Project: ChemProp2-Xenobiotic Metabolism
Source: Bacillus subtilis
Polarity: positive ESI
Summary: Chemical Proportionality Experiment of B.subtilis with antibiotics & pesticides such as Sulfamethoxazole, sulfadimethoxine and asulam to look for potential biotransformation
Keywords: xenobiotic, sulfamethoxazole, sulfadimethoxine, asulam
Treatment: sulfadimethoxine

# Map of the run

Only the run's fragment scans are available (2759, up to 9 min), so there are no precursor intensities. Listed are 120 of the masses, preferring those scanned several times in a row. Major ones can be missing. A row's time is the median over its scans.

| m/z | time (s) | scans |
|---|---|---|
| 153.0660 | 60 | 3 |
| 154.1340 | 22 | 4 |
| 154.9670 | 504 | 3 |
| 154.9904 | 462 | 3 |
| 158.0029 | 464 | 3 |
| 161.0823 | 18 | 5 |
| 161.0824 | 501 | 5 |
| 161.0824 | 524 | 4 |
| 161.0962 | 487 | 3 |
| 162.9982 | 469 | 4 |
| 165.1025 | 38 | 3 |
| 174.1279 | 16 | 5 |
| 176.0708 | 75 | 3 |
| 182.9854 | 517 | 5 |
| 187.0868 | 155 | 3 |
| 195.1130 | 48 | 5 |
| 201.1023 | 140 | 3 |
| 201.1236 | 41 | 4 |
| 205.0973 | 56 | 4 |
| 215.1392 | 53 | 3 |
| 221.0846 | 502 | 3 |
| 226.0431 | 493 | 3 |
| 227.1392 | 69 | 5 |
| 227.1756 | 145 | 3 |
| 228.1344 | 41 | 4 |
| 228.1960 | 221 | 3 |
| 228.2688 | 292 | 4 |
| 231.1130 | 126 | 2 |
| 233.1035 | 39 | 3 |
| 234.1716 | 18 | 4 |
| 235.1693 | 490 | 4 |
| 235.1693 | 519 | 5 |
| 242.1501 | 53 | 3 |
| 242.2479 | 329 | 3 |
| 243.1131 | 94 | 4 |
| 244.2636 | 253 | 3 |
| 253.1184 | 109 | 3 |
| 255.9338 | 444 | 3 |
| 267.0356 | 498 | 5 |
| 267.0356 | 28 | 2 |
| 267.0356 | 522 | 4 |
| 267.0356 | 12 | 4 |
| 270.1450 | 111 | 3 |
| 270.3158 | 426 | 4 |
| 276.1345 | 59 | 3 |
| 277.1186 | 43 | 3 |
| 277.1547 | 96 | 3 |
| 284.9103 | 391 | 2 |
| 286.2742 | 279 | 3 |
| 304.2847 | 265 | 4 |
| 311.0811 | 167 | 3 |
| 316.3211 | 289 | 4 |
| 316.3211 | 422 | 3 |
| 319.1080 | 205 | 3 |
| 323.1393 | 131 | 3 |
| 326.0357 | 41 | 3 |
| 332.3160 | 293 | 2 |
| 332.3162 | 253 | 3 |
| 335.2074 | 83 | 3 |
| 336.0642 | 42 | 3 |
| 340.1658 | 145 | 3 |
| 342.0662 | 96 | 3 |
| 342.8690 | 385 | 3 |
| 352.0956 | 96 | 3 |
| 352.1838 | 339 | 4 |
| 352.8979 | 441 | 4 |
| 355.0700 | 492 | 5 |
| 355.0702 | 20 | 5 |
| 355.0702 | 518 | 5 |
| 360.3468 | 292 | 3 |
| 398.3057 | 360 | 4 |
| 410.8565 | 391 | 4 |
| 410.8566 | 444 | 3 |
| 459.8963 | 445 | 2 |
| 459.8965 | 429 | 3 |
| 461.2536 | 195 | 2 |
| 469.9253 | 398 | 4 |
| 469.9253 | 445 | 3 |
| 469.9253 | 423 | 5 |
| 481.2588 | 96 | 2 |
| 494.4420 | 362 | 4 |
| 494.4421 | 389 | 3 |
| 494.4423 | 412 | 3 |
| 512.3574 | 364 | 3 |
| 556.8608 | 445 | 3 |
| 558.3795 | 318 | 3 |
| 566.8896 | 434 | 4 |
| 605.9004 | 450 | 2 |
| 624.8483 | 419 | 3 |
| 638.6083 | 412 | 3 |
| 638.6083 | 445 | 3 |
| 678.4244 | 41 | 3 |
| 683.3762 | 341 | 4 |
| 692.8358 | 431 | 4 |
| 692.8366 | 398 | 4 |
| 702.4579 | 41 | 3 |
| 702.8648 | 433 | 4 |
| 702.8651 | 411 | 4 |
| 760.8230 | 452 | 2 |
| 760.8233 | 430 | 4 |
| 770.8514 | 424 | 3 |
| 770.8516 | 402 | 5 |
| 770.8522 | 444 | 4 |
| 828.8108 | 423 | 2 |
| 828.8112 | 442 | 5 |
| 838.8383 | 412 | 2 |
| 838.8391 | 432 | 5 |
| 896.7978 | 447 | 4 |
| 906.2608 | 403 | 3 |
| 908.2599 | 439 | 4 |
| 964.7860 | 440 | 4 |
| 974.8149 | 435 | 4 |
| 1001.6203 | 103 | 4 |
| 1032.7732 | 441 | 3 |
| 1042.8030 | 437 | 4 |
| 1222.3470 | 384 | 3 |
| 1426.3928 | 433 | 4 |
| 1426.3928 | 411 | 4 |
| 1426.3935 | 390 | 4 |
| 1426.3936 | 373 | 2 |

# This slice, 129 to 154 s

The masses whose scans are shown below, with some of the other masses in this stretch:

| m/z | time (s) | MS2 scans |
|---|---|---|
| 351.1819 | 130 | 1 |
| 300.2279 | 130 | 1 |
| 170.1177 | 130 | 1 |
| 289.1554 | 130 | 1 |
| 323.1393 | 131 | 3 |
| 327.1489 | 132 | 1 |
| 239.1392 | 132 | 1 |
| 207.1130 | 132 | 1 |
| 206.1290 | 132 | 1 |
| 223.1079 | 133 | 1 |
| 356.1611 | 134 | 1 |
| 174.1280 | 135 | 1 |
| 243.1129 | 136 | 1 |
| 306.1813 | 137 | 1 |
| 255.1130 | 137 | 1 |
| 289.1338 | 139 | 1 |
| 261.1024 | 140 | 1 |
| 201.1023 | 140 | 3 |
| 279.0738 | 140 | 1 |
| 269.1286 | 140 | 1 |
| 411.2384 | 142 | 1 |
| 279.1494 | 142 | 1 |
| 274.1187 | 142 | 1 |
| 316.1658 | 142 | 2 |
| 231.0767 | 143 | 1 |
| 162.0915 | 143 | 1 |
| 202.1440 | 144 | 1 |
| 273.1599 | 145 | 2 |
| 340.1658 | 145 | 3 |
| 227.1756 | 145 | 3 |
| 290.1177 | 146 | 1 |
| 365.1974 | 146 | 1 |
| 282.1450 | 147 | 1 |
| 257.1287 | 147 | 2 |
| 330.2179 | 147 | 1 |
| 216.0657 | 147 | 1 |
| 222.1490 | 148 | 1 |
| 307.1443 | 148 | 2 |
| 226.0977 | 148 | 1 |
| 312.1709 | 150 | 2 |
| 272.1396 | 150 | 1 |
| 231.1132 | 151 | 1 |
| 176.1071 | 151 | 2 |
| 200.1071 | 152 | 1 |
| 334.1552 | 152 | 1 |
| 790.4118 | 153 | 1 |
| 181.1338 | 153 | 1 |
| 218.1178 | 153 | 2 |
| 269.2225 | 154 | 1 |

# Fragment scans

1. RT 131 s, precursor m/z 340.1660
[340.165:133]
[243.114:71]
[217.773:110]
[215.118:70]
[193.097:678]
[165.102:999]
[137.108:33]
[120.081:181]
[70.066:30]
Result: Ion formula C19H22N3O3+; adduct and structure open. Estimated probability 0.99. Likely class: Carboxylic acids and derivatives.
Annotated peaks:
120.081 C8H10N+
165.102 C9H13N2O+
193.097 C10H13N2O2+
215.118 C13H15N2O+
243.114 C14H15N2O2+ (loss of C5H7NO)
340.165 C19H22N3O3+ (precursor)

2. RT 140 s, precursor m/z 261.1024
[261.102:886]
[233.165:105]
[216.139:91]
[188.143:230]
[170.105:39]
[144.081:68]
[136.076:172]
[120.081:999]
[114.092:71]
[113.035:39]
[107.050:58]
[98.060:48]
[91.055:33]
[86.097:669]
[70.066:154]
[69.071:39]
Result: Ranked ion formulas (unconfirmed): C17H13N2O+ 0.69. The first would be C17H12N2O as [M+H]+. By mass alone: 136.076 C8H10NO+, 120.081 C8H10N+, 114.092 C6H12NO+, 107.050 C7H7O+, 86.097 C5H12N+.

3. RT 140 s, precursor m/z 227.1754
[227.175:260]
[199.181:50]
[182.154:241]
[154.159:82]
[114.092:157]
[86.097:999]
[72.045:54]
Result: Ion formula C12H23N2O2+; adduct and structure open. Estimated probability 1.00. Likely class: Carboxylic acids and derivatives.
Annotated peaks:
72.045 C3H6NO+
86.097 C5H12N+
114.092 C6H12NO+
154.159 C10H20N+ (loss of C2H3NO2)
182.154 C11H20NO+ (loss of CH3NO)
199.181 C11H23N2O+ (loss of CO)
227.175 C12H23N2O2+ (precursor)

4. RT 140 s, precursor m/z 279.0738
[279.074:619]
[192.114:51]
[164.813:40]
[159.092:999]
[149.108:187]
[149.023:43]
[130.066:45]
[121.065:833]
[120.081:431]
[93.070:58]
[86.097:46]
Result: Likely formula C14H12N2O3 ([M+Na]+, ion C14H12N2NaO3+). Another ion of the same compound would help confirm this. Estimated probability 0.88.
Annotated peaks:
93.070 C7H9+
120.081 C8H10N+
121.065 C8H9O+
130.066 C9H8N+
149.023 C8H5O3+
159.092 C10H11N2+
279.074 C14H12N2NaO3+ (precursor)

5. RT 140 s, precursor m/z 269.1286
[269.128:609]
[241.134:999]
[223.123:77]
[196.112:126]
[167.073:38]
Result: Likely formula C16H16N2O2 ([M+H]+, ion C16H17N2O2+). Estimated probability 0.96.
Annotated peaks:
196.112 C14H14N+ (loss of C2H3NO2)
223.123 C15H15N2+ (loss of CH2O2)
241.134 C15H17N2O+ (loss of CO)
269.128 C16H17N2O2+ (precursor)
Candidates for C16H16N2O2 [M+H]+, with the chance of each:
1-butyl-9H-pyrido[3,4-b]indole-3-carboxylic acid, CCCCc1nc(C(=O)O)cc2c1[nH]c1ccccc12, p=35%
CC(C)Cc1nc(C(=O)O)cc2c1[nH]c1ccccc12 (in silico), p=12%
not listed, p=53%

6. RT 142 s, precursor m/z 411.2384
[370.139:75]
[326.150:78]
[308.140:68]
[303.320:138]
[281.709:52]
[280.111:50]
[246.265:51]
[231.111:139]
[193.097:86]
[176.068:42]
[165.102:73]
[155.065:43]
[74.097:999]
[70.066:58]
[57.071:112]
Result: By mass alone: 165.102 C9H13N2O+, 70.066 C4H8N+.

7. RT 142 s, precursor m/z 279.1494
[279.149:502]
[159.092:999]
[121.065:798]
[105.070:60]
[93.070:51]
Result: Likely formula C18H18N2O ([M+H]+, ion C18H19N2O+). Estimated probability 0.76. Likely class: Quinolines and derivatives.
Annotated peaks:
93.070 C7H9+
105.070 C8H9+
121.065 C8H9O+
159.092 C10H11N2+
279.149 C18H19N2O+ (precursor)
Candidates for C18H18N2O [M+H]+, with the chance of each:
4-[2-(quinolin-2-ylmethylamino)ethyl]phenol, Oc1ccc(CCNCc2ccc3ccccc3n2)cc1, p=28%
4-[2-[(2-methylquinolin-4-yl)amino]ethyl]phenol, Cc1cc(NCCc2ccc(O)cc2)c2ccccc2n1, p=21%
not listed, p=51%

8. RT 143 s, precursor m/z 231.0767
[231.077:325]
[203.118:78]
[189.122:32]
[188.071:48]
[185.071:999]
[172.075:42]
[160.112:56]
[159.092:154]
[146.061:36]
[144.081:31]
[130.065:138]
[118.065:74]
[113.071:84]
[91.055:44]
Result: Ion formula C12H11N2O3+; adduct and structure open. Estimated probability 0.98.
Annotated peaks:
91.055 C7H7+
118.065 C8H8N+
130.065 C9H8N+
159.092 C10H11N2+ (loss of C2O3)
172.075 C11H10NO+ (loss of CHNO2)
185.071 C11H9N2O+ (loss of CH2O2)
188.071 C11H10NO2+ (loss of HNCO)
231.077 C12H11N2O3+ (precursor)

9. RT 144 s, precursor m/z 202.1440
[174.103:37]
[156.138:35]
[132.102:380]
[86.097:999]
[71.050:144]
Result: Likely formula C10H19NO3 ([M+H]+, ion C10H20NO3+). Estimated probability 1.00. Likely class: Carboxylic acids and derivatives.
Annotated peaks:
71.050 C4H7O+
86.097 C5H12N+
132.102 C6H14NO2+ (loss of C4H6O)

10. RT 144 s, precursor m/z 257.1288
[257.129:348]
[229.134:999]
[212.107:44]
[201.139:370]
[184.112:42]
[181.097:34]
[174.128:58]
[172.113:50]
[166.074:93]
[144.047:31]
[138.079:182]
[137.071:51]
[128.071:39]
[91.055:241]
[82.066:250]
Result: Ion formula C15H17N2O2+; adduct and structure open. Estimated probability 0.99. Likely class: Carboxylic acids and derivatives.
Annotated peaks:
82.066 C5H8N+
91.055 C7H7+
137.071 C7H9N2O+
138.079 C7H10N2O+•
172.113 C12H14N+ (loss of C3H3NO2)
174.128 C12H16N+ (loss of C3HNO2)
184.112 C13H14N+ (loss of C2H3NO2)
201.139 C13H17N2+ (loss of C2O2)
212.107 C14H14NO+ (loss of CH3NO)
229.134 C14H17N2O+ (loss of CO)
257.129 C15H17N2O2+ (precursor)

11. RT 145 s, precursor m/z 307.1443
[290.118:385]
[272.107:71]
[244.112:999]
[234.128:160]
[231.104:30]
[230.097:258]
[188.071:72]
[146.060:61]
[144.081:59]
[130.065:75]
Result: [M+H]+ of C19H18N2O2, probably O=C(O)C1Cc2c([nH]c3ccccc23)C(Cc2ccccc2)N1. Estimated probability 0.70.
Annotated peaks:
130.065 C9H8N+ indolylmethyl (quinolinium)
144.081 C10H10N+
146.060 C9H8NO+
188.071 C11H10NO2+
230.097 C17H12N+ (loss of C2H7NO2)
234.128 C17H16N+ (loss of C2H3NO2)
244.112 C18H14N+ (loss of CH5NO2)
272.107 C19H14NO+ (loss of H2O + NH3)
290.118 C19H16NO2+ (loss of NH3)
Candidates for C19H18N2O2 [M+H]+, with the chance of each:
O=C(O)C1Cc2c([nH]c3ccccc23)C(Cc2ccccc2)N1, p=70%
not listed, p=30%

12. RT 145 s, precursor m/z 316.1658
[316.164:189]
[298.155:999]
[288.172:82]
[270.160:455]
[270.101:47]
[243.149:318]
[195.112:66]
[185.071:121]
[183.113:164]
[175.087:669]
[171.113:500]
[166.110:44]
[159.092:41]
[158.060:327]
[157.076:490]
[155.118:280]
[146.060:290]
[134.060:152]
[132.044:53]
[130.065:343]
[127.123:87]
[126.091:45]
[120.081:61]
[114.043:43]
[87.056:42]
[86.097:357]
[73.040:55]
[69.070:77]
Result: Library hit: CC(C)CC1NC(=O)C2CC3(O)c4ccccc4NC3N2C1=O; C17H21N3O3; [M+H]+. Isomers are not excluded. Class: Organoheterocyclic compounds > Indoles and derivatives.
Annotated peaks:
73.040 C2H5N2O+
86.097 C5H12N+
120.081 C8H10N+
126.091 C7H12NO+
127.123 C7H15N2+
130.065 C9H8N+
132.044 C8H6NO+
134.060 C8H8NO+
146.060 C9H8NO+
155.118 C8H15N2O+
157.076 C10H9N2+
158.060 C10H8NO+
159.092 C10H11N2+
171.113 C8H15N2O2+
175.087 C10H11N2O+
183.113 C9H15N2O2+
185.071 C11H9N2O+
195.112 C10H15N2O2+
243.149 C15H19N2O+ (loss of C2H3NO2)
270.160 C16H20N3O+ (loss of CH2O2)
288.172 C16H22N3O2+ (loss of CO)
298.155 C17H20N3O2+ (loss of H2O)
316.164 C17H22N3O3+ (precursor)

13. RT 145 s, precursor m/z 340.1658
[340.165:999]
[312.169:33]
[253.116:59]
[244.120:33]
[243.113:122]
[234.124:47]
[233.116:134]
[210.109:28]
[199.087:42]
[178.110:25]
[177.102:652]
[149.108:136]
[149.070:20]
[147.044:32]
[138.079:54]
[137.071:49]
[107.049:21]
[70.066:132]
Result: Ion formula C19H22N3O3+; adduct and structure open. Estimated probability 0.96. Likely class: Carboxylic acids and derivatives.
Annotated peaks:
70.066 C4H8N+
137.071 C7H9N2O+
147.044 C9H7O2+
149.108 C9H13N2+
177.102 C10H13N2O+
199.087 C12H11N2O+
233.116 C12H15N3O2+•
234.124 C12H16N3O2+
243.113 C14H15N2O2+ (loss of C5H7NO)
340.165 C19H22N3O3+ (precursor)

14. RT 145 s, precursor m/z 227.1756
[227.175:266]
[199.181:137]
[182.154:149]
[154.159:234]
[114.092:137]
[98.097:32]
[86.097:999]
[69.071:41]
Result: Ion formula C12H23N2O2+; adduct and structure open. Estimated probability 1.00. Likely class: Carboxylic acids and derivatives.
Annotated peaks:
69.071 C5H9+
86.097 C5H12N+
114.092 C6H12NO+
154.159 C10H20N+ (loss of C2H3NO2)
182.154 C11H20NO+ (loss of CH3NO)
199.181 C11H23N2O+ (loss of CO)
227.175 C12H23N2O2+ (precursor)

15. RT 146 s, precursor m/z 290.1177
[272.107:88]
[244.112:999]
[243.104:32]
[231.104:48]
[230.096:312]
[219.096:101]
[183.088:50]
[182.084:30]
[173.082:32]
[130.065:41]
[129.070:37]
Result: Appears at about the same time as scan 11, and together they fit one molecule, C19H18N2O2, as [M+H]+ there and [M+H-NH3]+ here. The ion is then C19H16NO2+.
Annotated peaks:
130.065 C9H8N+
230.096 C17H12N+ (loss of C2H4O2)
244.112 C18H14N+ (loss of CH2O2)
272.107 C19H14NO+ (loss of H2O)

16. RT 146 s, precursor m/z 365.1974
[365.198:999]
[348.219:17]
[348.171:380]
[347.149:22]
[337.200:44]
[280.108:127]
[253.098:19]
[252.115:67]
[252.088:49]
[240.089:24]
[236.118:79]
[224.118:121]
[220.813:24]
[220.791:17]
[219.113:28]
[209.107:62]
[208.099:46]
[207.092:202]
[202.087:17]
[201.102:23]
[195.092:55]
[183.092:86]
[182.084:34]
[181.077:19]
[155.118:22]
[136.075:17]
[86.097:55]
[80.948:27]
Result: Tentative composition C21H25N4O2+. Estimated probability 0.59.
Annotated peaks:
86.097 C5H12N+
136.075 C8H10NO+
155.118 C8H15N2O+
181.077 C12H9N2+
183.092 C12H11N2+
195.092 C13H11N2+
201.102 C12H13N2O+
202.087 C12H12NO2+
207.092 C14H11N2+
208.099 C14H12N2+•
209.107 C14H13N2+
219.113 C12H15N2O2+
224.118 C14H14N3+
252.115 C15H14N3O+
253.098 C15H13N2O2+
280.108 C16H14N3O2+ (loss of C5H11N)
348.171 C21H22N3O2+ (loss of NH3)
365.198 C21H25N4O2+ (precursor)

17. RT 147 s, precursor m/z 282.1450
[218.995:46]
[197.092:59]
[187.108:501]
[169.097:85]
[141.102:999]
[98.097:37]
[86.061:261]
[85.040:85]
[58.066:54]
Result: Likely formula C13H19N3O4 ([M+H]+, ion C13H20N3O4+). Estimated probability 0.89.
Annotated peaks:
58.066 C3H8N+
85.040 C3H5N2O+
86.061 C4H8NO+
141.102 C7H13N2O+
169.097 C8H13N2O2+
187.108 C8H15N2O3+ (loss of C5H5NO)
197.092 C9H13N2O3+ (loss of C4H7NO)
Candidates for C13H19N3O4 [M+H]+, with the chance of each:
CC(C)CC1NC(=O)N(CC(=O)N2CCCC2=O)C1=O (in silico), p=16%
not listed, p=84%

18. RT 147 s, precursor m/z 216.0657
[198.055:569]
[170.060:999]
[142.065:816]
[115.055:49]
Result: Likely formula C12H9NO3 ([M+H]+, ion C12H10NO3+). Estimated probability 0.96.
Annotated peaks:
115.055 C9H7+
142.065 C10H8N+ (loss of C2H2O3)
170.060 C11H8NO+ (loss of CH2O2)
198.055 C12H8NO2+ (loss of H2O)

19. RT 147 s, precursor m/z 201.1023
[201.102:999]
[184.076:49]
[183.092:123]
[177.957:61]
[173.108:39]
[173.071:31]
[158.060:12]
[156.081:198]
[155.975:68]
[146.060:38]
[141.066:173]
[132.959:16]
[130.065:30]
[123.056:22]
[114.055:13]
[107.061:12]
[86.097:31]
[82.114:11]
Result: Ion formula C12H13N2O+; adduct and structure open. Estimated probability 0.98.
Annotated peaks:
107.061 C6H7N2+ (loss of C6H6O)
123.056 C6H7N2O+ (loss of C6H6)
130.065 C9H8N+ (loss of C3H5NO)
146.060 C9H8NO+ (loss of C3H5N)
156.081 C11H10N+ (loss of CH3NO)
158.060 C10H8NO+ (loss of C2H5N)
173.071 C10H9N2O+ (loss of C2H4)
173.108 C11H13N2+ (loss of CO)
183.092 C12H11N2+ (loss of H2O)
184.076 C12H10NO+ (loss of NH3)
201.102 C12H13N2O+ (precursor)

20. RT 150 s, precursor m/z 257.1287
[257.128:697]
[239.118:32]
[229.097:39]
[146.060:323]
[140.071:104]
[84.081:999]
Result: Ion formula C15H17N2O2+; adduct and structure open. Estimated probability 1.00.
Annotated peaks:
84.081 C5H10N+
140.071 C7H10NO2+
146.060 C9H8NO+
257.128 C15H17N2O2+ (precursor)

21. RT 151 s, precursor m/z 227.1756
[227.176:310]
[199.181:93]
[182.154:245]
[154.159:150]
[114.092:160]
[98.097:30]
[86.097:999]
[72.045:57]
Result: Ion formula C12H23N2O2+; adduct and structure open. Estimated probability 1.00. Likely class: Carboxylic acids and derivatives.
Annotated peaks:
72.045 C3H6NO+
86.097 C5H12N+
114.092 C6H12NO+
154.159 C10H20N+ (loss of C2H3NO2)
182.154 C11H20NO+ (loss of CH3NO)
199.181 C11H23N2O+ (loss of CO)
227.176 C12H23N2O2+ (precursor)

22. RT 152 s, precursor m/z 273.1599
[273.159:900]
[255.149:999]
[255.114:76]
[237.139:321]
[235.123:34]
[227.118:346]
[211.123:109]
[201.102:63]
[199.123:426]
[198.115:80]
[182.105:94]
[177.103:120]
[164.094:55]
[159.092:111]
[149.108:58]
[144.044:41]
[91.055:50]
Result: Likely formula C16H20N2O2 ([M+H]+, ion C16H21N2O2+). Estimated probability 0.99.
Annotated peaks:
91.055 C7H7+
144.044 C9H6NO+
149.108 C9H13N2+
159.092 C10H11N2+
177.103 C10H13N2O+ (loss of C6H8O)
199.123 C13H15N2+ (loss of C3H6O2)
201.102 C12H13N2O+ (loss of C4H8O)
211.123 C14H15N2+ (loss of C2H6O2)
227.118 C14H15N2O+ (loss of C2H6O)
237.139 C16H17N2+ (loss of 2 H2O)
255.149 C16H19N2O+ (loss of H2O)
273.159 C16H21N2O2+ (precursor)

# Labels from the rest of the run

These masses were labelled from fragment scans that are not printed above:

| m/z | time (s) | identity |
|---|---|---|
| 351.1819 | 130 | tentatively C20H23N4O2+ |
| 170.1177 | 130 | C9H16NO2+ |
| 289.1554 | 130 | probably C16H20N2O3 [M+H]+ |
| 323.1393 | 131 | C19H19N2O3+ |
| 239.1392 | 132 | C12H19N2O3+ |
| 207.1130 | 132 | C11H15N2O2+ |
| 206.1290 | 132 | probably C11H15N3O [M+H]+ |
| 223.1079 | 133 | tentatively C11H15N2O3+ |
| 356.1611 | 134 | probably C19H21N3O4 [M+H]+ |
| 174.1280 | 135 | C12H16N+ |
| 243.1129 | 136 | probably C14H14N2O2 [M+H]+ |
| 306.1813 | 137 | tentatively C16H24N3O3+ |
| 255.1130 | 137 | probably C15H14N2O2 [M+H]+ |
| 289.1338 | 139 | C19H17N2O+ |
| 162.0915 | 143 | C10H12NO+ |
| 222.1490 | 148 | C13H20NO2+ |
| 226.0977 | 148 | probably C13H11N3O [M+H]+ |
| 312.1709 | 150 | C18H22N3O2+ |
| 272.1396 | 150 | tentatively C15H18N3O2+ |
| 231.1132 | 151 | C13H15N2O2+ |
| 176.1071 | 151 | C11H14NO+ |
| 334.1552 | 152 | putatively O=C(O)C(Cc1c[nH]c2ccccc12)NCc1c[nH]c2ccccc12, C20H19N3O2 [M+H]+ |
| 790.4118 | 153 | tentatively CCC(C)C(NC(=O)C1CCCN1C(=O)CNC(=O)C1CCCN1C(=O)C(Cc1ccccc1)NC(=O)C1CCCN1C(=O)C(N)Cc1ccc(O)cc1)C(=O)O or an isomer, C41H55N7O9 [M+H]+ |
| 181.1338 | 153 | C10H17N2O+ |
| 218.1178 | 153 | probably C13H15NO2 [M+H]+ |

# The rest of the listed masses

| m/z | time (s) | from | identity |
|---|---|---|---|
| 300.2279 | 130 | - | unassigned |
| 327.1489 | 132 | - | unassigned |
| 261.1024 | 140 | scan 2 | unassigned |
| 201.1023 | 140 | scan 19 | C12H13N2O+ |
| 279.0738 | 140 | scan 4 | probably C14H12N2O3 [M+Na]+ |
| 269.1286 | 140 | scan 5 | probably C16H16N2O2 [M+H]+ |
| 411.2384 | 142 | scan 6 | unassigned |
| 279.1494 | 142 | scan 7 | probably C18H18N2O [M+H]+ |
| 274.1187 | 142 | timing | probably [M+NH4]+ of the molecule that gives 279.0738 (C14H12N2O3) |
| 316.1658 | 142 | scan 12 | putatively CC(C)CC1NC(=O)C2CC3(O)c4ccccc4NC3N2C1=O or an isomer, C17H21N3O3 [M+H]+ |
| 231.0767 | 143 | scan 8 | C12H11N2O3+ |
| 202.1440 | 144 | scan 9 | probably C10H19NO3 [M+H]+ |
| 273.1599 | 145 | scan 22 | probably C16H20N2O2 [M+H]+ |
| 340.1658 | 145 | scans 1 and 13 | C19H22N3O3+ |
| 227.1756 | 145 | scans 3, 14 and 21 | C12H23N2O2+ |
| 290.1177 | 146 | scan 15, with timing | probably [M+H-NH3]+ of the molecule that gives 307.1443 (likely O=C(O)C1Cc2c([nH]c3ccccc23)C(Cc2ccccc2)N1) |
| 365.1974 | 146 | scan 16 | tentatively C21H25N4O2+ |
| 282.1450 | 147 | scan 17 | probably C13H19N3O4 [M+H]+ |
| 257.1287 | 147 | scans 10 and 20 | C15H17N2O2+ |
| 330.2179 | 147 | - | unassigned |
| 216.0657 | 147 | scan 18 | probably C12H9NO3 [M+H]+ |
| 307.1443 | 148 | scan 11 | likely O=C(O)C1Cc2c([nH]c3ccccc23)C(Cc2ccccc2)N1, C19H18N2O2 [M+H]+ |
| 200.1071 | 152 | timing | probably [M+H-H2O]+ of the molecule that gives 218.1178 (C13H15NO2) |
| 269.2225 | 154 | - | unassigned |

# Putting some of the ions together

- At 140 s, 2 masses probably come from one molecule, C14H12N2O3: 279.0738 [M+Na]+ and 274.1187 [M+NH4]+.
- At 148 s, 2 masses probably come from one molecule, likely O=C(O)C1Cc2c([nH]c3ccccc23)C(Cc2ccccc2)N1 (C19H18N2O2): 307.1443 [M+H]+ and 290.1177 [M+H-NH3]+.
- At 153 s, 2 masses probably come from one molecule, C13H15NO2: 218.1178 [M+H]+ and 200.1071 [M+H-H2O]+.